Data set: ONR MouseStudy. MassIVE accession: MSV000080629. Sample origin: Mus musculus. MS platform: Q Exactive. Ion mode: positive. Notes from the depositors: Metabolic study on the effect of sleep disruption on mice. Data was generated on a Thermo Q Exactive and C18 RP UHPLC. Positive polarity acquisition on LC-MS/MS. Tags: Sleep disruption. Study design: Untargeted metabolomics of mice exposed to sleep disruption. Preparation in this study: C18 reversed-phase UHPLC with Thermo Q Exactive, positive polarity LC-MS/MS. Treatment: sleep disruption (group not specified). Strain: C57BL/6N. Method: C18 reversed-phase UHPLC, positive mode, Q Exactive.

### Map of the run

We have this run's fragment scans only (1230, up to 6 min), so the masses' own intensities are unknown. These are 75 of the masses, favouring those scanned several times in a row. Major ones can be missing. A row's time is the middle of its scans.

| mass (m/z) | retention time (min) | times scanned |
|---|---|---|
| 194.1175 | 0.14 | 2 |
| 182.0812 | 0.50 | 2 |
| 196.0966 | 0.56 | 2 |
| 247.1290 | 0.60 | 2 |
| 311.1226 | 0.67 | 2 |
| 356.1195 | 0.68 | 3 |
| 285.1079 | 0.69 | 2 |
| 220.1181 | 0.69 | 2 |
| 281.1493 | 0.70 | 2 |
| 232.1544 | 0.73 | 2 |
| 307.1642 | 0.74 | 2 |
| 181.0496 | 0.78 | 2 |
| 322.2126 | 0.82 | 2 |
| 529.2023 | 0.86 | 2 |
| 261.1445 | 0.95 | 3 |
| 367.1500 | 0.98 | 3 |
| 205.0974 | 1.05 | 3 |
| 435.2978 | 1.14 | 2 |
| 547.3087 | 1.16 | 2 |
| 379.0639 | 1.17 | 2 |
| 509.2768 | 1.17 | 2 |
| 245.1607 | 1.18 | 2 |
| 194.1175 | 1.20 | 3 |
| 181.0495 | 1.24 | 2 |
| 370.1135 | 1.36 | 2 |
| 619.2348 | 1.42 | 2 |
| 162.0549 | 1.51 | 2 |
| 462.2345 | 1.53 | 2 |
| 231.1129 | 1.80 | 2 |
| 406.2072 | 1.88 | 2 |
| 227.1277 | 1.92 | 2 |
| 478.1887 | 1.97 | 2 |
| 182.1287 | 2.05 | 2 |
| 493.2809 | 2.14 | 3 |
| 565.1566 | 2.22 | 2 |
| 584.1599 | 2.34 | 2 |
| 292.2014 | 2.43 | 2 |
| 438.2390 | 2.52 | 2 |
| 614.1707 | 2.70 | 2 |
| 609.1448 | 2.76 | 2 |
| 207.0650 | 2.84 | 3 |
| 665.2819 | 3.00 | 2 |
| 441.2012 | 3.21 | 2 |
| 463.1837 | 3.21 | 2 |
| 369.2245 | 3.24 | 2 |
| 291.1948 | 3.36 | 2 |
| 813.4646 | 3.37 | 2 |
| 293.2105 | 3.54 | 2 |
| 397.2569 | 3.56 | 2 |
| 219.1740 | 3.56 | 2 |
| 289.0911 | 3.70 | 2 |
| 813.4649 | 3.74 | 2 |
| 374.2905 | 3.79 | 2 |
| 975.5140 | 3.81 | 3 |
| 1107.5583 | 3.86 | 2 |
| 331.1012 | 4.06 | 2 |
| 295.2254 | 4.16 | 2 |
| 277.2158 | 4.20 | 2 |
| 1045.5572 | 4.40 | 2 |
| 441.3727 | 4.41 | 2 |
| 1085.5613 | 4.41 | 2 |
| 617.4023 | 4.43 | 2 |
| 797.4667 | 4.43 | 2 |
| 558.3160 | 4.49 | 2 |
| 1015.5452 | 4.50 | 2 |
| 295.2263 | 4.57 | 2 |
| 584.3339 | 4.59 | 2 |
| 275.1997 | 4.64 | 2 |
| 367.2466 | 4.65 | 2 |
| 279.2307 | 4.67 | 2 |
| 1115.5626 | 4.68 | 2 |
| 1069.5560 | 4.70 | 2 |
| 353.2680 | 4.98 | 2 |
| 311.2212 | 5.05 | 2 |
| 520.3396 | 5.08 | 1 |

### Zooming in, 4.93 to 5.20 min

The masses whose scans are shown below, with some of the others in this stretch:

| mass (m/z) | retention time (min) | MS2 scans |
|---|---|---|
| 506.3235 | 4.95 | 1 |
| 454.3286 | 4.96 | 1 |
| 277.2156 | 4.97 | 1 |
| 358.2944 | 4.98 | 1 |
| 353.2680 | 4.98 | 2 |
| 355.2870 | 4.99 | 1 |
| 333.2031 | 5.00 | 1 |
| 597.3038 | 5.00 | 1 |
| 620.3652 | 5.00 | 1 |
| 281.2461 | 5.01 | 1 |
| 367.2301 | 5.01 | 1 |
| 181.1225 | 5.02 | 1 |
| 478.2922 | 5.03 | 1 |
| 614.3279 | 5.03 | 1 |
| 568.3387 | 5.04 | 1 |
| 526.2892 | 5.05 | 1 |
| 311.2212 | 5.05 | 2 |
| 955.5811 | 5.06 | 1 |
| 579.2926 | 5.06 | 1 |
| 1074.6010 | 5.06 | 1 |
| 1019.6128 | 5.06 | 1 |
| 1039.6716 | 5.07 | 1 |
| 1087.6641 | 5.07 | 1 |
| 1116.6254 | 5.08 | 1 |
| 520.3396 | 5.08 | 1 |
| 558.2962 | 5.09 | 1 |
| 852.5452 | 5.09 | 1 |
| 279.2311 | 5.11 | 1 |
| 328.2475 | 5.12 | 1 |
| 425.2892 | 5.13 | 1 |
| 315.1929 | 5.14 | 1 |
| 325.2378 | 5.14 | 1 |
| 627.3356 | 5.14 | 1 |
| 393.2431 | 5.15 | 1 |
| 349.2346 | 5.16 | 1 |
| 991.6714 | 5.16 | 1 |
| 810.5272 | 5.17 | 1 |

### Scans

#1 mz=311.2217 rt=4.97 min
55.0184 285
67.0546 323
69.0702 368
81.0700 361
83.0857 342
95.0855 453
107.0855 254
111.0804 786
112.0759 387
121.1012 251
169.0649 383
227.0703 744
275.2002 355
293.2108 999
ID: Composition C18H31O4+; not identified further.
Peak assignments: 293.2108 C18H29O3+ loss of H2O; 275.2002 C18H27O2+ loss of 2 H2O; 121.1012 C9H13+ loss of C9H18O4; 111.0804 C7H11O+; 107.0855 C8H11+; 95.0855 C7H11+; 83.0857 C6H11+; 81.0700 C6H9+; 69.0702 C5H9+; 67.0546 C5H7+; 55.0184 C3H3O+

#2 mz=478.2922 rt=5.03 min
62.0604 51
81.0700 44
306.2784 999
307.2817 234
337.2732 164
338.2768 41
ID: Tentatively GP-NAE 18:2, CCCCCC=CCC=CCCCCCCCC(=O)NCCOP(=O)(O)OCC(O)CO or a related isomer (C23H44NO7P, [M+H]+). Class: Glycerophospholipids.
Peak assignments: 337.2732 C21H37O3+ loss of C2H8NO4P; 306.2784 C20H36NO+ loss of C3H9O6P; 81.0700 C6H9+; 62.0604 C2H8NO+

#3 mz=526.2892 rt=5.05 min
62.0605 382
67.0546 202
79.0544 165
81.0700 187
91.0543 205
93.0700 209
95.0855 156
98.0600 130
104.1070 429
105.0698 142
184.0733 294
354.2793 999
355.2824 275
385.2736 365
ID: Composition C27H45NO7P+; not identified further. Class: Glycerophospholipids. A better scan would help confirm this.
Peak assignments: 385.2736 C25H37O3+ loss of C2H8NO4P; 354.2793 C24H36NO+ loss of C3H9O6P; 184.0733 C5H15NO4P+; 105.0698 C8H9+; 104.1070 C5H14NO+; 98.0600 C5H8NO+; 95.0855 C7H11+; 93.0700 C7H9+; 91.0543 C7H7+; 81.0700 C6H9+; 79.0544 C6H7+; 67.0546 C5H7+; 62.0605 C2H8NO+

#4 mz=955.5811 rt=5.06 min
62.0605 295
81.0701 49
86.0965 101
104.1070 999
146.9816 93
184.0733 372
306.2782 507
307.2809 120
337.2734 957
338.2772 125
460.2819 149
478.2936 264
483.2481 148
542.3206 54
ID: Appears at about the same time as scan 2, and the two masses fit one molecule, C23H44NO7P, as [M+H]+ there and [2M+H]+ here. The ion is then C46H89N2O14P2+.
Peak assignments: 337.2734 C21H37O3+; 306.2782 C20H36NO+; 184.0733 C5H15NO4P+; 104.1070 C5H14NO+; 86.0965 C5H12N+; 81.0701 C6H9+; 62.0605 C2H8NO+

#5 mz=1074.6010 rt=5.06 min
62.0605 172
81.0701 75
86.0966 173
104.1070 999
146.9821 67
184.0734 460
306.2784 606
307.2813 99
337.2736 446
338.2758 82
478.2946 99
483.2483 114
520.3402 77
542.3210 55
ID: Fragments with one fitting formula: 104.1070 C5H14NO+, 86.0966 C5H12N+, 81.0701 C6H9+, 62.0605 C2H8NO+. No confident formula. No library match.

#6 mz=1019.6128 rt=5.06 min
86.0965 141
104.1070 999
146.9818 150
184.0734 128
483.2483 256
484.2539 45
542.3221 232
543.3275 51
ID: Fragments with one fitting formula: 104.1070 C5H14NO+, 86.0965 C5H12N+. No confident formula. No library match.

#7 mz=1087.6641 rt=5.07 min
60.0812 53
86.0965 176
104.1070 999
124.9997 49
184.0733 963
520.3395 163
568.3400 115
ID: Tentative composition C56H101N2O14P2+.
Peak assignments: 184.0733 C5H15NO4P+; 124.9997 C2H6O4P+; 104.1070 C5H14NO+; 86.0965 C5H12N+; 60.0812 C3H10N+

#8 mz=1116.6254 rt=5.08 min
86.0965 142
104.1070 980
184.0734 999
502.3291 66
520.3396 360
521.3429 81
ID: Fragments with one fitting formula: 104.1070 C5H14NO+, 86.0965 C5H12N+. No confident formula. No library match.

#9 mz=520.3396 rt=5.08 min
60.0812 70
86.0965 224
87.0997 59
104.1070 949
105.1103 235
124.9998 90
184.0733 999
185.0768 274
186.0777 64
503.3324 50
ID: lysophosphatidylcholine; LPC 18:2; C26H50NO7P; [M+H]+.
Peak assignments: 184.0733 C5H15NO4P+; 124.9998 C2H6O4P+; 104.1070 C5H14NO+; 86.0965 C5H12N+; 60.0812 C3H10N+

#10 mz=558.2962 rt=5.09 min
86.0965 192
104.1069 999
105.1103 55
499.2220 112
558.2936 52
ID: Appears at about the same time as scan 9, and the two masses fit one molecule, C26H50NO7P, as [M+H]+ there and [M+K]+ here. Tentatively the lipid LPC 18:2 (C26H50NO7P, [M+K]+).
Peak assignments: 558.2936 precursor; 499.2220 C23H41KO7P+ loss of C3H9N; 104.1069 C5H14NO+; 86.0965 C5H12N+

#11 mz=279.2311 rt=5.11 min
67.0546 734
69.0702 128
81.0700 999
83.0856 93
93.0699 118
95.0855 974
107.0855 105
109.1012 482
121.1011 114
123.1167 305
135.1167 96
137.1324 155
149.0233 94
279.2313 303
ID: Composition C18H31O2+; not identified further. Class: Fatty Acyls.
Peak assignments: 279.2313 precursor; 137.1324 C10H17+ loss of C8H14O2; 135.1167 C10H15+ loss of C8H16O2; 123.1167 C9H15+ loss of C9H16O2; 121.1011 C9H13+ loss of C9H18O2; 109.1012 C8H13+ loss of C10H18O2; 107.0855 C8H11+ loss of C10H20O2; 95.0855 C7H11+ loss of C11H20O2; 93.0699 C7H9+ loss of C11H22O2; 83.0856 C6H11+ loss of C12H20O2; 81.0700 C6H9+ loss of C12H22O2; 69.0702 C5H9+; 67.0546 C5H7+

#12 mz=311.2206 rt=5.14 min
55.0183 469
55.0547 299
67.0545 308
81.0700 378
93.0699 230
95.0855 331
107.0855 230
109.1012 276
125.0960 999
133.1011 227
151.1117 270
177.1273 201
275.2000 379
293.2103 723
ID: Composition C18H31O4+; not identified further.
Peak assignments: 293.2103 C18H29O3+ loss of H2O; 275.2000 C18H27O2+ loss of 2 H2O; 177.1273 C12H17O+ loss of C6H14O3; 151.1117 C10H15O+ loss of C8H16O3; 133.1011 C10H13+ loss of C8H18O4; 125.0960 C8H13O+ loss of C10H18O3; 109.1012 C8H13+; 107.0855 C8H11+; 95.0855 C7H11+; 93.0699 C7H9+; 81.0700 C6H9+; 67.0545 C5H7+; 55.0547 C4H7+; 55.0183 C3H3O+

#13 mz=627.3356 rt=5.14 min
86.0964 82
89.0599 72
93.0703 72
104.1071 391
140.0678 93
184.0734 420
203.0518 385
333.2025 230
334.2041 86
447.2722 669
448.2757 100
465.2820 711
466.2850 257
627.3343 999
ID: Mass differences fit C6H10O5 to 465.2820, C6H12O6 to 447.2722. Fragments with one fitting formula: 104.1071 C5H14NO+, 93.0703 C7H9+, 89.0599 C4H9O2+, 86.0964 C5H12N+. No confident formula. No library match.

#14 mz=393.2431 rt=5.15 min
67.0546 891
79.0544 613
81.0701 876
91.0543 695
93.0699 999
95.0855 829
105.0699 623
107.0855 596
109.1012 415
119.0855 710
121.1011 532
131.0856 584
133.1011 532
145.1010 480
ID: Tentative formulas, best first: C26H33O3+, score 0.51. If C26H33O3+: fragments: 145.1010 C11H13+, 133.1011 C10H13+, 131.0856 C10H11+, 121.1011 C9H13+, 119.0855 C9H11+, 109.1012 C8H13+, 107.0855 C8H11+, 105.0699 C8H9+, 95.0855 C7H11+, 93.0699 C7H9+, 91.0543 C7H7+, 81.0701 C6H9+, 79.0544 C6H7+, 67.0546 C5H7+. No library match.

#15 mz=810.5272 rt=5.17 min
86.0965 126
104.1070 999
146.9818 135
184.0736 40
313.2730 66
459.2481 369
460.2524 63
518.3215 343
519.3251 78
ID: Fragments with one fitting formula: 104.1070 C5H14NO+, 86.0965 C5H12N+. No confident formula. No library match.

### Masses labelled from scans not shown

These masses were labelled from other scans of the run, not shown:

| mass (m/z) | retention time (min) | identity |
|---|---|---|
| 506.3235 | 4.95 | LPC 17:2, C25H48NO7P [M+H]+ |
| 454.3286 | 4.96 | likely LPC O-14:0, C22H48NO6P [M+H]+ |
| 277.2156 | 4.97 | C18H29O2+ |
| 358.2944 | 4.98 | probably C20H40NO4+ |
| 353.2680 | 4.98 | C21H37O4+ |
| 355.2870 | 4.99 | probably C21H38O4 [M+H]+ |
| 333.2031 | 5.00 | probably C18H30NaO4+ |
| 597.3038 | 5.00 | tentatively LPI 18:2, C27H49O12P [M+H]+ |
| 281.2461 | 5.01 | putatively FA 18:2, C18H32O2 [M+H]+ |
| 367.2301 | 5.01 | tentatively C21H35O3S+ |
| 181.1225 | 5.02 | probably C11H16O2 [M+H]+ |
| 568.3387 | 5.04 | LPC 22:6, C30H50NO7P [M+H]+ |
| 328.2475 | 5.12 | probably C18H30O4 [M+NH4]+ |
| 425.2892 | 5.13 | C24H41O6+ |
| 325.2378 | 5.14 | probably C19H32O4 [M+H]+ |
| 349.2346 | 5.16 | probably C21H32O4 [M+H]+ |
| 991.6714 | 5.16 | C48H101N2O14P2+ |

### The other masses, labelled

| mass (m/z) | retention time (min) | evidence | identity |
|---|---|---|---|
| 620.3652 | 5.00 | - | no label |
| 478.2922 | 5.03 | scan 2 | tentatively GP-NAE 18:2 or an isomer, C23H44NO7P [M+H]+ |
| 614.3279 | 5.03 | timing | probably [M+NH4]+ of the molecule that gives 597.3038 (tentatively LPI 18:2) |
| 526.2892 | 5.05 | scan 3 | probably C27H45NO7P+ |
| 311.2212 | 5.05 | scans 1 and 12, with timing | probably [M+H]+ of the molecule that gives 328.2475 (C18H30O4) |
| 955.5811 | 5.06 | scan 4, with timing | probably [2M+H]+ of the molecule that gives 478.2922 (tentatively GP-NAE 18:2 or an isomer) |
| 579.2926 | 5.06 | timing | probably [M+H-H2O]+ of the molecule that gives 597.3038 (tentatively LPI 18:2) |
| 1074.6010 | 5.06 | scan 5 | no label |
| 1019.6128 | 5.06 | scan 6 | no label |
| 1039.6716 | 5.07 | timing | probably [2M+H]+ of the molecule that gives 520.3396 (LPC 18:2) |
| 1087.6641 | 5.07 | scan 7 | tentatively C56H101N2O14P2+ |
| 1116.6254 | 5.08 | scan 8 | no label |
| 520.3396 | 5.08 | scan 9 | LPC 18:2, C26H50NO7P [M+H]+ |
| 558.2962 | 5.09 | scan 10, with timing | probably [M+K]+ of the molecule that gives 520.3396 (LPC 18:2) |
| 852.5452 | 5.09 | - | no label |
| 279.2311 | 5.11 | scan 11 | C18H31O2+ |
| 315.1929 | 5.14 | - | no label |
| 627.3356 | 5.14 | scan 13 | no label |
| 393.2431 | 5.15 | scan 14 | no label |
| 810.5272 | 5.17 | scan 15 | no label |

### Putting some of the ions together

- At 5.00 min, 3 masses probably come from one molecule, tentatively LPI 18:2 (C27H49O12P): 597.3038 [M+H]+, 614.3279 [M+NH4]+ and 579.2926 [M+H-H2O]+.
- At 5.03 min, 2 masses probably come from one molecule, tentatively GP-NAE 18:2 or an isomer (C23H44NO7P): 478.2922 [M+H]+ and 955.5811 [2M+H]+.
- At 5.08 min, 3 masses probably come from one molecule, LPC 18:2 (C26H50NO7P): 520.3396 [M+H]+, 558.2962 [M+K]+ and 1039.6716 [2M+H]+.
- At 5.12 min, 2 masses probably come from one molecule, C18H30O4: 328.2475 [M+NH4]+ and 311.2212 [M+H]+.